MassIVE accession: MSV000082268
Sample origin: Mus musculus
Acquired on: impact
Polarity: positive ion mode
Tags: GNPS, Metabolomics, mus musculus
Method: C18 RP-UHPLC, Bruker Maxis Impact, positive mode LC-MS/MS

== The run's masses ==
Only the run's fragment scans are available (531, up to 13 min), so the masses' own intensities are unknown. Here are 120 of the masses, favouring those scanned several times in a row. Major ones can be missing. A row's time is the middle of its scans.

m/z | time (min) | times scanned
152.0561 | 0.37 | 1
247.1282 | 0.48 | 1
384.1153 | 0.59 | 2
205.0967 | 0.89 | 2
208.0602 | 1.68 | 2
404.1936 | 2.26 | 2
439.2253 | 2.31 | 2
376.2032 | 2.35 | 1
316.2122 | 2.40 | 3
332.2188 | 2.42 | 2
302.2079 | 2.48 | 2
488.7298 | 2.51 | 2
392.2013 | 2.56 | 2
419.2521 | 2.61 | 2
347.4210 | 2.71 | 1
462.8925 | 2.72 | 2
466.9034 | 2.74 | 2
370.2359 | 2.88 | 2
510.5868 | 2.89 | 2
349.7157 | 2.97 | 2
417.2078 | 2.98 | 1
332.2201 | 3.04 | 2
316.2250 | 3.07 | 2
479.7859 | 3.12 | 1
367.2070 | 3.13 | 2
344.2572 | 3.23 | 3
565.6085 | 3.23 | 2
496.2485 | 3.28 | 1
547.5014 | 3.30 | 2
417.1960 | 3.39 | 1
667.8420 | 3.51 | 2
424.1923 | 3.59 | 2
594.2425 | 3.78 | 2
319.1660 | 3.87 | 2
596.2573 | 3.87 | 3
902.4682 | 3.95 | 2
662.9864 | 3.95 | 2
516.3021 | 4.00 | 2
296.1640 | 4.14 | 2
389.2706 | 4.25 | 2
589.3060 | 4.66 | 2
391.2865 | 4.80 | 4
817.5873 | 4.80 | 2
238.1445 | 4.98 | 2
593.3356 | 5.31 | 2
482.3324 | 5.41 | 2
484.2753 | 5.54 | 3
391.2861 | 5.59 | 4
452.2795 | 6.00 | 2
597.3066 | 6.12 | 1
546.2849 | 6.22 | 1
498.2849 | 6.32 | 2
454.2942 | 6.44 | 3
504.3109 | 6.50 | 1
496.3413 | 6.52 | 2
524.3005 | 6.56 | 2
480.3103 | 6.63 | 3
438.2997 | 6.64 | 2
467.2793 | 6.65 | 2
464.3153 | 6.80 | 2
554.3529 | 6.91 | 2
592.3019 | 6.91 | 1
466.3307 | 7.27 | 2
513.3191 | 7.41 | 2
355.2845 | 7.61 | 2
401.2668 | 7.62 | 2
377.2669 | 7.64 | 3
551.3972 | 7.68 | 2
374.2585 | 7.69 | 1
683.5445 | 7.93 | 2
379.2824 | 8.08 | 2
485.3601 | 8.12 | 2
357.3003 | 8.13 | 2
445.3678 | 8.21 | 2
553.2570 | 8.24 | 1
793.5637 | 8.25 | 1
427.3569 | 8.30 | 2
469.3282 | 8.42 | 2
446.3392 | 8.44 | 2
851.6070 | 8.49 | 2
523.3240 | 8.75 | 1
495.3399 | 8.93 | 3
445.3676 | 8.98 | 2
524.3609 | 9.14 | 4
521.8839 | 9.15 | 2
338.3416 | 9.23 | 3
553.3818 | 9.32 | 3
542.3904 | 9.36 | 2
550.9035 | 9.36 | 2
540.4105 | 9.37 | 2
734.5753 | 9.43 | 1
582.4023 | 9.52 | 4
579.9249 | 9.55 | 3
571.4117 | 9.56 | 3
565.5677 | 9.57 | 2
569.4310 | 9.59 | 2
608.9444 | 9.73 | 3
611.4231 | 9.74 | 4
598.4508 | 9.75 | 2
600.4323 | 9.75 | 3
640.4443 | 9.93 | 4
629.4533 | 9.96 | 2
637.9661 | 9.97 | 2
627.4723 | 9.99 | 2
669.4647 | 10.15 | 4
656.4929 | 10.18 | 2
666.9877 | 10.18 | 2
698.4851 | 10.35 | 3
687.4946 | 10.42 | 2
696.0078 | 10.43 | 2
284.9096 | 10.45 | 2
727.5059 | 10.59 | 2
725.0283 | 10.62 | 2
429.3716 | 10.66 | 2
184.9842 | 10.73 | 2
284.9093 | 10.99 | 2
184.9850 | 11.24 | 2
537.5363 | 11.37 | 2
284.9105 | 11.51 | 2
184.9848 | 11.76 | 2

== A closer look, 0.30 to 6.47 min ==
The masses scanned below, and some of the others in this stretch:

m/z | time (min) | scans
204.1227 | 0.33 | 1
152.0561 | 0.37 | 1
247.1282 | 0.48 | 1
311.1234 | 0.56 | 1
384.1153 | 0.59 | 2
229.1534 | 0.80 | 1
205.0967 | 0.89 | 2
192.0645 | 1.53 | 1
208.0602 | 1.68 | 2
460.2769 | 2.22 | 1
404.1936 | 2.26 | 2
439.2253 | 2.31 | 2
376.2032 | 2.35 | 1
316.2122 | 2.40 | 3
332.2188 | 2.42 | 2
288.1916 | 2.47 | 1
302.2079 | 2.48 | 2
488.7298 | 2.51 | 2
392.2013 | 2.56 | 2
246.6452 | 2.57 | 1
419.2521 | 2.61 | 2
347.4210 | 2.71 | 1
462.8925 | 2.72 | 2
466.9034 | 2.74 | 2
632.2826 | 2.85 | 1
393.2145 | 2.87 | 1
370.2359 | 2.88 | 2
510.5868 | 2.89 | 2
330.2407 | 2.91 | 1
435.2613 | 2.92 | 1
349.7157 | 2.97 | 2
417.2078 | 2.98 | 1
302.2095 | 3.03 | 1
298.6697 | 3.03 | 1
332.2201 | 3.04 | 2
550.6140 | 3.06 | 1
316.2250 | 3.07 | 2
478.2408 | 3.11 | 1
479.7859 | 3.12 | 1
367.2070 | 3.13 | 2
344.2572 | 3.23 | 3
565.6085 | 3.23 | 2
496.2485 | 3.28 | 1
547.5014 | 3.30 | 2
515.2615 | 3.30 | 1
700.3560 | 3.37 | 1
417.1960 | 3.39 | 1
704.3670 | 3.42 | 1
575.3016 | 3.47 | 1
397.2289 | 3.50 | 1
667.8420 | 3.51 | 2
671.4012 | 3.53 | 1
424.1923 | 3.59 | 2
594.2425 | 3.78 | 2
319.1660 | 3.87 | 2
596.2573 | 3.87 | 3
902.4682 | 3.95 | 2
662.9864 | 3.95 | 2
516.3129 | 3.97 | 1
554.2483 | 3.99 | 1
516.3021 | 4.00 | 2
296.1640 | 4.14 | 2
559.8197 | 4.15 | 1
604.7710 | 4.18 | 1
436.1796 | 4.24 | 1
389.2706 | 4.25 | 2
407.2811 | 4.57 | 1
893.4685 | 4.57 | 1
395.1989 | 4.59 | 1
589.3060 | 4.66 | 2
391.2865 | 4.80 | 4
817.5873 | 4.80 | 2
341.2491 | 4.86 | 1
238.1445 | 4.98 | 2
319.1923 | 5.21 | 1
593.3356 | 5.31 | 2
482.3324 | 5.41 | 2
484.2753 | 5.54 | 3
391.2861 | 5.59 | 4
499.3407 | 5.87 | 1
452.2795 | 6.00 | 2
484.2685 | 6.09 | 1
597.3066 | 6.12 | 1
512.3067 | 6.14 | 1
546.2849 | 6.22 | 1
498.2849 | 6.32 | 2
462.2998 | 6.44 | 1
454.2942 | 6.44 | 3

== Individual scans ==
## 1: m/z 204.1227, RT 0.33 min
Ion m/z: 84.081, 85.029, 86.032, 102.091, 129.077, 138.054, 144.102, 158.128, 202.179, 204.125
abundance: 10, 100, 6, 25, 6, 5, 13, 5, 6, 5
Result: Ion formula C9H18NO4+; adduct and structure open.
Assigned peaks: m/z 204.125 precursor | m/z 144.102 C7H14NO2+ (C2H4O2 lost) | m/z 102.091 C5H12NO+ (C4H6O3 lost) | m/z 85.029 C4H5O2+ (C5H13NO2 lost) | m/z 84.081 C5H10N+ (C4H8O4 lost)

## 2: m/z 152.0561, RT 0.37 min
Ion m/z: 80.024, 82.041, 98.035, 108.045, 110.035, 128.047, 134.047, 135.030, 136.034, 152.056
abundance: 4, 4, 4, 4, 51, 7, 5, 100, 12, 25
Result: Ion formula C5H6N5O+; adduct and structure open. Likely class: Imidazopyrimidines.
Assigned peaks: m/z 152.056 precursor | m/z 135.030 C5H3N4O+ (NH3 lost) | m/z 134.047 C5H4N5+ (H2O lost) | m/z 110.035 C4H4N3O+ (CH2N2 lost) | m/z 80.024 C3H2N3+ (C2H4N2O lost)

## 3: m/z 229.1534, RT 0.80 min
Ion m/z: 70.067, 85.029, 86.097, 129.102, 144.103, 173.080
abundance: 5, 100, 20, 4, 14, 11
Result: Low-mass fragments fit 144.103 C7H14NO2+, 86.097 C5H12N+, 85.029 C4H5O2+. Possible markers: 86.097 (leucine or isoleucine immonium).

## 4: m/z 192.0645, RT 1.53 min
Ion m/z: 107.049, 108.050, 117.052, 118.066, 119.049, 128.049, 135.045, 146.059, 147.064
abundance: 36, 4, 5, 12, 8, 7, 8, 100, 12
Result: C10H10NO3+; most likely C10H9NO3 as [M+H]+. No structure assigned.
Ranked candidates for C10H9NO3 [M+H]+: 5-hydroxyindole-3-acetic acid, O=C(O)Cc1c[nH]c2ccc(O)cc12, p=0.49 | (2-oxo-2,3-dihydro-1H-indol-3-yl)acetic acid, O=C(O)CC1C(O)=Nc2ccccc21, p=0.04 | none of these, p=0.47
Assigned peaks: m/z 146.059 C9H8NO+ (CH2O2 lost) | m/z 135.045 C8H7O2+ (C2H3NO lost) | m/z 128.049 C9H6N+ (CH2O2 + H2O lost) | m/z 119.049 C8H7O+ (C2H3NO2 lost) | m/z 118.066 C8H8N+ (C2H2O3 lost) | m/z 107.049 C7H7O+ (C3H3NO2 lost)

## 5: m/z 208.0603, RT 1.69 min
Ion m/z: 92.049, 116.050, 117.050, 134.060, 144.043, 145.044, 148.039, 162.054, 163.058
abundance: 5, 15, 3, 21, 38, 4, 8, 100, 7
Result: C10H10NO4+; most likely C10H9NO4 as [M+H]+. No structure assigned.
Ranked candidates for C10H9NO4 [M+H]+: 2-(7-hydroxy-2-oxo-1,3-dihydroindol-3-yl)acetic acid, O=C(O)CC1C(=O)Nc2c(O)cccc21, p=0.14 | 2-(6-hydroxy-2-oxo-1,3-dihydroindol-3-yl)acetic acid, O=C(O)CC1C(=O)Nc2cc(O)ccc21, p=0.05 | 2-(5-hydroxy-2-oxo-1,3-dihydroindol-3-yl)acetic acid, O=C(O)CC1C(=O)Nc2ccc(O)cc21 (in silico), p=0.03 | none of these, p=0.78
Assigned peaks: m/z 162.054 C9H8NO2+ (CH2O2 lost) | m/z 148.039 C8H6NO2+ (C2H4O2 lost) | m/z 134.060 C8H8NO+ (C2H2O3 lost) | m/z 116.050 C8H6N+ (C2H4O4 lost) | m/z 92.049 C6H6N+ (C4H4O4 lost)

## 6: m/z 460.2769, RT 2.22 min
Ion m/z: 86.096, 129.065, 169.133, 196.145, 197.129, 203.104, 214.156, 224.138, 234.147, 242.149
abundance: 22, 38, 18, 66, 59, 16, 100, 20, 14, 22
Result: C20H38N5O7+; most likely C20H37N5O7 as [M+H]+. No structure assigned.
Assigned peaks: m/z 242.149 C11H20N3O3+ | m/z 214.156 C10H20N3O2+ | m/z 203.104 C8H15N2O4+ | m/z 197.129 C10H17N2O2+ | m/z 196.145 C10H18N3O+ | m/z 169.133 C9H17N2O+ | m/z 86.096 C5H12N+

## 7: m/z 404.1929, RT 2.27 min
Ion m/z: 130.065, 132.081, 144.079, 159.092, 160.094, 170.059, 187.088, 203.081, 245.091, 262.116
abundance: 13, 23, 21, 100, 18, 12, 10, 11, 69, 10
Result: C19H26N5O5+; most likely C19H25N5O5 as [M+H]+. No structure assigned. Likely class: Polypeptides.
Ranked candidates for C19H25N5O5 [M+H]+: CC(N)C(=O)NC(C)C(=O)NC(Cc1c[nH]c2ccccc12)C(=O)NCC(=O)O (in silico), p=0.22 | none of these, p=0.78
Assigned peaks: m/z 262.116 C8H16N5O5+ (C11H10 lost) | m/z 203.081 C11H11N2O2+ | m/z 170.059 C11H8NO+ | m/z 159.092 C10H11N2+ | m/z 132.081 C9H10N+ | m/z 130.065 C9H8N+

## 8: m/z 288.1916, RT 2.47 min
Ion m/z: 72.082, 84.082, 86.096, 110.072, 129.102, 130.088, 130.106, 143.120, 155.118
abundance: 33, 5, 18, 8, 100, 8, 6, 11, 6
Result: C13H26N3O4+; most likely C13H25N3O4 as [M+H]+. No structure assigned. Likely class: Carboxylic acids and derivatives.
Ranked candidates for C13H25N3O4 [M+H]+: Gly-Val-Leu, CC(C)CC(NC(=O)C(NC(=O)CN)C(C)C)C(=O)O, p=0.32 | Gly-Val-Ile, CCC(C)C(NC(=O)C(NC(=O)CN)C(C)C)C(=O)O, p=0.07 | none of these, p=0.61
Assigned peaks: m/z 155.118 C8H15N2O+ (C5H11NO3 lost) | m/z 129.102 C6H13N2O+ (C7H13NO3 lost) | m/z 110.072 C5H8N3+ (C8H18O4 lost) | m/z 86.096 C5H12N+ | m/z 84.082 C5H10N+

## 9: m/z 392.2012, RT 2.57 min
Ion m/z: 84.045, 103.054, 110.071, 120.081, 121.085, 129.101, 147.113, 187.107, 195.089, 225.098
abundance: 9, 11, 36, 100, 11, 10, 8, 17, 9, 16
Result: Low-mass fragments fit 147.113 C6H15N2O2+, 120.081 C8H10N+, 110.071 C5H8N3+, 103.054 C8H7+, 84.045 C4H6NO+. Possible markers: 120.081 (phenylalanine immonium), 110.071 (histidine immonium).

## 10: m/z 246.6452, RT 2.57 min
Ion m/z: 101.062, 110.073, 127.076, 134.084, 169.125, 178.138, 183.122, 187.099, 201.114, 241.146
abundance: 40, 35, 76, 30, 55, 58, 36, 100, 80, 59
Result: Unassigned.

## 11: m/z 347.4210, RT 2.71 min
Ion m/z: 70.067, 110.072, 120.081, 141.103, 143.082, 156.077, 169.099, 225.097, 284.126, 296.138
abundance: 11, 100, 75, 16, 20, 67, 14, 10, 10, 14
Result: Low-mass fragments fit 120.081 C8H10N+. Possible markers: 120.081 (phenylalanine immonium).

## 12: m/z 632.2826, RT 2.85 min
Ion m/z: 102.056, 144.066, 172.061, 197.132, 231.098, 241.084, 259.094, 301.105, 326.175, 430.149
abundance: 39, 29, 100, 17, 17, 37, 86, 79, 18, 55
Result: Tentative composition C26H42N5O13+.
Ranked candidates for C26H41N5O13 [M+H]+: CC(=O)NC(CCC(=O)O)C(=O)NC(CCC(=O)O)C(=O)NC(CCC(=O)O)C(=O)NC(CC(C)C)C(=O)NC(C)C(=O)O (in silico), p=0.08 | CCC(C)C(NC(=O)C(CCC(=O)O)NC(=O)C(CCC(=O)O)NC(=O)C(CCC(=O)O)NC(C)=O)C(=O)NC(C)C(=O)O (in silico), p=0.03 | none of these, p=0.89
Assigned peaks: m/z 430.149 C17H24N3O10+ | m/z 326.175 C20H24NO3+ | m/z 301.105 C12H17N2O7+ | m/z 259.094 C10H15N2O6+ | m/z 241.084 C10H13N2O5+ | m/z 231.098 C9H15N2O5+ | m/z 197.132 C15H17+ | m/z 144.066 C6H10NO3+ | m/z 102.056 C4H8NO2+

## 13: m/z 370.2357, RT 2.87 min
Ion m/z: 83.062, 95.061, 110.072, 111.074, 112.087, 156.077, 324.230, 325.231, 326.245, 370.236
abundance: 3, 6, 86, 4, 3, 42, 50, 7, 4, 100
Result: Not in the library, but it fragments like a known compound (CCCCCCCCCCCC(=O)NC(Cc1c[nH]cn1)C(=O)O) offset by +31.9898 = +O2. So [M+H]+ of C18H31N3O5. Suggests two more oxygens. Treat the relationship as a lead only.
Assigned peaks: m/z 370.236 precursor | m/z 324.230 C17H30N3O3+ (CH2O2 lost) | m/z 156.077 C6H10N3O2+ | m/z 112.087 C5H10N3+ | m/z 110.072 C5H8N3+ | m/z 95.061 C5H7N2+ | m/z 83.062 C4H7N2+

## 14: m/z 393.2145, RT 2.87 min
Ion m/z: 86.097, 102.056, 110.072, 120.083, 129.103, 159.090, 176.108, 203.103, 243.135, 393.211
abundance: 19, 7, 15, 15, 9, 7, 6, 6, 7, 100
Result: Tentative composition C19H29N4O5+. This ion alone may not settle the call.
Assigned peaks: m/z 393.211 precursor | m/z 243.135 C11H19N2O4+ (C8H10N2O lost) | m/z 203.103 C8H15N2O4+ (C11H14N2O lost) | m/z 176.108 C11H14NO+ | m/z 129.103 C6H13N2O+ | m/z 110.072 C5H8N3+ | m/z 86.097 C5H12N+

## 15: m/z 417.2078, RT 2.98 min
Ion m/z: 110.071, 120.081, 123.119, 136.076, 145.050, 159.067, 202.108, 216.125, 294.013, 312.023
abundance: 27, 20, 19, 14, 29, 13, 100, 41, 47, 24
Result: Low-mass fragments fit 120.081 C8H10N+. Possible markers: 120.081 (phenylalanine immonium).

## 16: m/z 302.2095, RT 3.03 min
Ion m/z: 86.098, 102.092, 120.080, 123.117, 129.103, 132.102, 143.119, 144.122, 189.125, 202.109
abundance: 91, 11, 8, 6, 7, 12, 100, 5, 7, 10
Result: C14H28N3O4+; most likely C14H27N3O4 as [M+H]+. No structure assigned.
Ranked candidates for C14H27N3O4 [M+H]+: Gly-Ile-Ile, CCC(C)C(NC(=O)C(NC(=O)CN)C(C)CC)C(=O)O, p=0.17 | Gly-Leu-Ile, CCC(C)C(NC(=O)C(CC(C)C)NC(=O)CN)C(=O)O, p=0.05 | Gly-Ile-Leu, CCC(C)C(NC(=O)CN)C(=O)NC(CC(C)C)C(=O)O, p=0.04 | none of these, p=0.74
Assigned peaks: m/z 202.109 C9H16NO4+ (C5H12N2 lost) | m/z 189.125 C8H17N2O3+ (C6H11NO lost) | m/z 143.119 C7H15N2O+ (C7H13NO3 lost) | m/z 132.102 C6H14NO2+ (C8H14N2O2 lost) | m/z 129.103 C6H13N2O+ (C8H15NO3 lost) | m/z 123.117 C9H15+ (C5H13N3O4 lost) | m/z 102.092 C5H12NO+

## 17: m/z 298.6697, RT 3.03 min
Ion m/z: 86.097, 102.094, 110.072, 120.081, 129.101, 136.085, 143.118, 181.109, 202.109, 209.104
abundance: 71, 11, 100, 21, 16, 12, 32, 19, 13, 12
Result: Low-mass fragments fit 86.097 C5H12N+. Possible markers: 86.097 (leucine or isoleucine immonium).

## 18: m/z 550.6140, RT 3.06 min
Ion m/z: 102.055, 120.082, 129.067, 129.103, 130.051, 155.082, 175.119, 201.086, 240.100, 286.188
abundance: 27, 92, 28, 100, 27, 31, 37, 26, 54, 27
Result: Low-mass fragments fit 130.051 C5H8NO3+, 129.103 C6H13N2O+, 120.082 C8H10N+, 102.055 C4H8NO2+. Possible markers: 120.082 (phenylalanine immonium).

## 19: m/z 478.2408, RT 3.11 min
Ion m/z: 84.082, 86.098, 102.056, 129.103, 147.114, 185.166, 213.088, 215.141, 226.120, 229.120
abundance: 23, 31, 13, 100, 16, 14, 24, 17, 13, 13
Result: Low-mass fragments fit 84.082 C5H10N+. Possible markers: 84.082 (lysine or pipecolate immonium).

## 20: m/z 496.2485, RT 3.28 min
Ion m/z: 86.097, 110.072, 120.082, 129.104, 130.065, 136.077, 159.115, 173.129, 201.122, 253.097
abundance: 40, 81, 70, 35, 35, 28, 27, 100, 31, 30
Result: Low-mass fragments fit 130.065 C9H8N+, 120.082 C8H10N+, 86.097 C5H12N+. Possible markers: 130.065 (indole methylene), 120.082 (phenylalanine immonium), 86.097 (leucine or isoleucine immonium).

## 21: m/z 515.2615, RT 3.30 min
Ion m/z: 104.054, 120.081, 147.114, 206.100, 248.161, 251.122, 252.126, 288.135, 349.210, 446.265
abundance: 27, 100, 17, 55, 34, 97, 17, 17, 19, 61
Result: Low-mass fragments fit 120.081 C8H10N+. Possible markers: 120.081 (phenylalanine immonium).

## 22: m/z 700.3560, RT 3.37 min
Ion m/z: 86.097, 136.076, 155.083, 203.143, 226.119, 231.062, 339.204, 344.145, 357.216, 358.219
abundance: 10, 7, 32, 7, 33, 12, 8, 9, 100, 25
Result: Low-mass fragments fit 136.076 C8H10NO+, 86.097 C5H12N+.

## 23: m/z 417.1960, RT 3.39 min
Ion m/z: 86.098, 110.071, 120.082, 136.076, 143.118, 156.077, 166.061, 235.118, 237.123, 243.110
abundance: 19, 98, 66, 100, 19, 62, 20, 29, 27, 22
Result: Low-mass fragments fit 120.082 C8H10N+. Possible markers: 120.082 (phenylalanine immonium).

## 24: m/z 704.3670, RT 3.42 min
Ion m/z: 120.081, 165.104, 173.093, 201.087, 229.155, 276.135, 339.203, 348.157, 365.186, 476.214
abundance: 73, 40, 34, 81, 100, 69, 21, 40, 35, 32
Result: C33H50N7O10+; most likely C33H49N7O10 as [M+H]+. No structure assigned. Likely class: Polypeptides.
Assigned peaks: m/z 476.214 C22H30N5O7+ | m/z 365.186 C22H25N2O3+ | m/z 276.135 C14H18N3O3+ | m/z 229.155 C11H21N2O3+ | m/z 201.087 C8H13N2O4+ | m/z 173.093 C7H13N2O3+ | m/z 120.081 C8H10N+

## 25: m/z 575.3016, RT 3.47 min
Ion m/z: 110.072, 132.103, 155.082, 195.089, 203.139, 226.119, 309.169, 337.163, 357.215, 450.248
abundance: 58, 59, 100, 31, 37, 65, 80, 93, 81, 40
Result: Low-mass fragments fit 132.103 C6H14NO2+.

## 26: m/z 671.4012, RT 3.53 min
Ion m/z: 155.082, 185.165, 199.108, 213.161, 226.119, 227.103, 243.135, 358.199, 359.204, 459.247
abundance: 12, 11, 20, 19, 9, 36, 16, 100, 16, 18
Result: C31H55N6O10+; most likely C31H54N6O10 as [M+H]+. No structure assigned.
Assigned peaks: m/z 459.247 C20H35N4O8+ | m/z 226.119 C10H16N3O3+ | m/z 213.161 C11H21N2O2+ | m/z 199.108 C9H15N2O3+ | m/z 185.165 C10H21N2O+ | m/z 155.082 C7H11N2O2+

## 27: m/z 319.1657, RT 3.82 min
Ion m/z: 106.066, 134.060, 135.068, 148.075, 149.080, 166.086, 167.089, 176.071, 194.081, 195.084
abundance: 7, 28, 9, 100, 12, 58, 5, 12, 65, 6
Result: C17H23N2O4+; most likely C17H22N2O4 as [M+H]+. No structure assigned.
Assigned peaks: m/z 194.081 C10H12NO3+ (C7H11NO lost) | m/z 176.071 C10H10NO2+ (C7H13NO2 lost) | m/z 166.086 C9H12NO2+ (C8H11NO2 lost) | m/z 148.075 C9H10NO+ (C8H13NO3 lost) | m/z 134.060 C8H8NO+ (C9H15NO3 lost) | m/z 106.066 C7H8N+

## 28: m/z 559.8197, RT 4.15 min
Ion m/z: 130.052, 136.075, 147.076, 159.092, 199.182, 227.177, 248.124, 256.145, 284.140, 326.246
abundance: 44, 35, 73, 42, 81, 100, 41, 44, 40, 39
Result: Low-mass fragments fit 147.076 C5H11N2O3+.

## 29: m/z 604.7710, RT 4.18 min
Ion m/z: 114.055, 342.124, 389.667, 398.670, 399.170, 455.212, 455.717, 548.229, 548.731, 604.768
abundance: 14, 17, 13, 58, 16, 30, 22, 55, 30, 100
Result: Low-mass fragments fit 114.055 C5H8NO2+.

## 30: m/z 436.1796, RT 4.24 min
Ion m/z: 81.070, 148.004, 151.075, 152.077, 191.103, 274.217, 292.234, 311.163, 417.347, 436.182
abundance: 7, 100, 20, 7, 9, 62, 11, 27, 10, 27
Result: C20H31NNaO6S+; most likely C20H31NO6S as [M+Na]+. No structure assigned. This ion alone may not settle the call.
Assigned peaks: m/z 436.182 precursor | m/z 311.163 C18H24NaO3+ (C2H7NO3S lost) | m/z 274.217 C18H28NO+ (C2H3NaO5S lost) | m/z 191.103 C10H16NaO2+ | m/z 151.075 C9H11O2+ | m/z 81.070 C6H9+

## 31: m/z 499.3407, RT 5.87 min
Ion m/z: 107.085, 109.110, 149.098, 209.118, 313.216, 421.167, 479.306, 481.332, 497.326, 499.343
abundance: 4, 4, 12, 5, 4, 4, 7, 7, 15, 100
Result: Tentative composition C29H48NaO5+. This ion alone may not settle the call.

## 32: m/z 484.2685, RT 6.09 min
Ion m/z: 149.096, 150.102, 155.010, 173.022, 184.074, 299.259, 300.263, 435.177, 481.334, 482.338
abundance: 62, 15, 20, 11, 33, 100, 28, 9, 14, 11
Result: Likely the lipid LPS 15:0 (C21H42NO9P, [M+H]+).
Assigned peaks: m/z 299.259 C18H35O3+ (C3H8NO6P lost) | m/z 184.074 C5H15NO4P+ | m/z 173.022 C3H10O6P+ | m/z 155.010 C3H8O5P+ | m/z 149.096 C10H13O+

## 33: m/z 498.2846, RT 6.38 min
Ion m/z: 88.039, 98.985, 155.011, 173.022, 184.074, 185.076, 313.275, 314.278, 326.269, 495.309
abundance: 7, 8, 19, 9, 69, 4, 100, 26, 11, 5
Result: Tentatively the lipid LPS 16:0 (C22H44NO9P, [M+H]+).
Assigned peaks: m/z 326.269 C19H36NO3+ (C3H9O6P lost) | m/z 313.275 C19H37O3+ (C3H8NO6P lost) | m/z 184.074 C5H15NO4P+ | m/z 173.022 C3H10O6P+ | m/z 155.011 C3H8O5P+ | m/z 98.985 H4O4P+ | m/z 88.039 C3H6NO2+

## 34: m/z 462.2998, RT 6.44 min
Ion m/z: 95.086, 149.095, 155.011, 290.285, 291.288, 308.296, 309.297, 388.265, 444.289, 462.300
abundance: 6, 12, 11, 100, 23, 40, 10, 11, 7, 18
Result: Likely the lipid LPE O-18:3 (C23H44NO6P, [M+H]+).
Assigned peaks: m/z 462.300 precursor | m/z 444.289 C23H43NO5P+ (H2O lost) | m/z 308.296 C20H38NO+ (C3H7O5P lost) | m/z 290.285 C20H36N+ (C3H9O6P lost) | m/z 155.011 C3H8O5P+ | m/z 149.095 C10H13O+ | m/z 95.086 C7H11+

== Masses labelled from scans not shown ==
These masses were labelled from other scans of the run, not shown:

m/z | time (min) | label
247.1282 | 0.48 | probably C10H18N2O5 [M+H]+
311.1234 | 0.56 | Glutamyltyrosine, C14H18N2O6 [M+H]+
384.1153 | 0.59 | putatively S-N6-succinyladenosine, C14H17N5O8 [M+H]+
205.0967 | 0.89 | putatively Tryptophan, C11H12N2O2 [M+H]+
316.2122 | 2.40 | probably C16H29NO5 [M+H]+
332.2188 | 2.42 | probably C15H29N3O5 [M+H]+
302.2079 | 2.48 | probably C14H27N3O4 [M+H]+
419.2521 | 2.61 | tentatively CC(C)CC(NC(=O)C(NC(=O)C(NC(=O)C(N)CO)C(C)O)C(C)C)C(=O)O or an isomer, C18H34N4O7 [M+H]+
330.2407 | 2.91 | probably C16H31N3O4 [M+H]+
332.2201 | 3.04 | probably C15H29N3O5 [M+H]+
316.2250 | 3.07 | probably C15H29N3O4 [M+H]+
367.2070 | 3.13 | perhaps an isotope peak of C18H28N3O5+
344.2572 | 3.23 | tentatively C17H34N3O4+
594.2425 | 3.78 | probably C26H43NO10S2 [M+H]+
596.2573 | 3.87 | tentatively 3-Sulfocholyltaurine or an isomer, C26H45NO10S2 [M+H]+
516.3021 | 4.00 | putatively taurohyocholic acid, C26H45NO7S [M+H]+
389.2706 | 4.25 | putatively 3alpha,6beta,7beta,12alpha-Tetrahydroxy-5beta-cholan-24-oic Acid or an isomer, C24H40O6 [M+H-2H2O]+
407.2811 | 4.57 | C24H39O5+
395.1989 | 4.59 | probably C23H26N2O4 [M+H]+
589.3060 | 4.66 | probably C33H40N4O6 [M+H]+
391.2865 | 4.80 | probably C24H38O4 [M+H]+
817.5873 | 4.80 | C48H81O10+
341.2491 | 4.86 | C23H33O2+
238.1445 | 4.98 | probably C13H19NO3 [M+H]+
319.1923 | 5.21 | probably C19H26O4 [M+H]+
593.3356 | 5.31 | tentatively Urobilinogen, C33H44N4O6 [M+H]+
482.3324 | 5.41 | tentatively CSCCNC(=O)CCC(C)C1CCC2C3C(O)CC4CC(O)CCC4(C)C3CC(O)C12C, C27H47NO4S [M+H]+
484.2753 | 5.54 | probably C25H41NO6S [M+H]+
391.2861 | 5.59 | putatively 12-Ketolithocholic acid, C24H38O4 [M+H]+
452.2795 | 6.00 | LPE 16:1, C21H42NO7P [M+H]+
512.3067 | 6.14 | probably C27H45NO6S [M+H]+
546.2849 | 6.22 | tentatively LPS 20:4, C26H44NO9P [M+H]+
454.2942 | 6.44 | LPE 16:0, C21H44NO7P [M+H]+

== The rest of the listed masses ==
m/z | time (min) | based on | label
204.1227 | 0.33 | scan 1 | C9H18NO4+
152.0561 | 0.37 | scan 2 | C5H6N5O+
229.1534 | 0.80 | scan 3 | unassigned
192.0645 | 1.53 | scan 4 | probably C10H9NO3 [M+H]+
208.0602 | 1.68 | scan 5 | probably C10H9NO4 [M+H]+
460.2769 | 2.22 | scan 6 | probably C20H37N5O7 [M+H]+
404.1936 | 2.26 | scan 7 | probably C19H25N5O5 [M+H]+
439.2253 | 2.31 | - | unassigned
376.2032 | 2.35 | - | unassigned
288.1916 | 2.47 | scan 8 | probably C13H25N3O4 [M+H]+
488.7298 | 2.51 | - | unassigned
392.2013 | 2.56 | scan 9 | unassigned
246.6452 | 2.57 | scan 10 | unassigned
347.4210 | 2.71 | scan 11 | unassigned
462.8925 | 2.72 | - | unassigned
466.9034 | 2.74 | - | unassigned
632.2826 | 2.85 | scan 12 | tentatively C26H42N5O13+
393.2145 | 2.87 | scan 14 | tentatively C19H29N4O5+
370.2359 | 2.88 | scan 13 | probably C18H31N3O5 [M+H]+
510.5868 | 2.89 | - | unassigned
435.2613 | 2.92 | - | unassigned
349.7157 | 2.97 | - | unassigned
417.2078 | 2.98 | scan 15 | unassigned
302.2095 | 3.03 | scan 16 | probably C14H27N3O4 [M+H]+
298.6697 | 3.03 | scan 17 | unassigned
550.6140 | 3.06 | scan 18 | unassigned
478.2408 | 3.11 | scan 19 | unassigned
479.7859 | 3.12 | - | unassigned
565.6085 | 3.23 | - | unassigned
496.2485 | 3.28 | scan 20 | unassigned
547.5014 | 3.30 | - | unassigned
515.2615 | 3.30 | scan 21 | unassigned
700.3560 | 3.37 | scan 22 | unassigned
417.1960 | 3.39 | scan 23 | unassigned
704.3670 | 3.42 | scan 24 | probably C33H49N7O10 [M+H]+
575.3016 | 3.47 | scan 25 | unassigned
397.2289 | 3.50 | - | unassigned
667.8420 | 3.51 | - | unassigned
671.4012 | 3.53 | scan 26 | probably C31H54N6O10 [M+H]+
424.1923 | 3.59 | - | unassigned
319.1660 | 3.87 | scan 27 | probably C17H22N2O4 [M+H]+
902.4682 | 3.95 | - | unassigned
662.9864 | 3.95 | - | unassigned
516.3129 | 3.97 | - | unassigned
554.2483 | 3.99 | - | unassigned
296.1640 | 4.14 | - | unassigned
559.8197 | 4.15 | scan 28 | unassigned
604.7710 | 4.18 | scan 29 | unassigned
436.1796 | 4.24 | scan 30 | probably C20H31NO6S [M+Na]+
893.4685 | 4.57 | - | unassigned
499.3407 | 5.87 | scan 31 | tentatively C29H48NaO5+
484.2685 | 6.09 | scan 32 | likely LPS 15:0, C21H42NO9P [M+H]+
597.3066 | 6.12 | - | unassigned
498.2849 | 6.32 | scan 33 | tentatively LPS 16:0, C22H44NO9P [M+H]+
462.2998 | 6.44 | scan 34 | likely LPE O-18:3, C23H44NO6P [M+H]+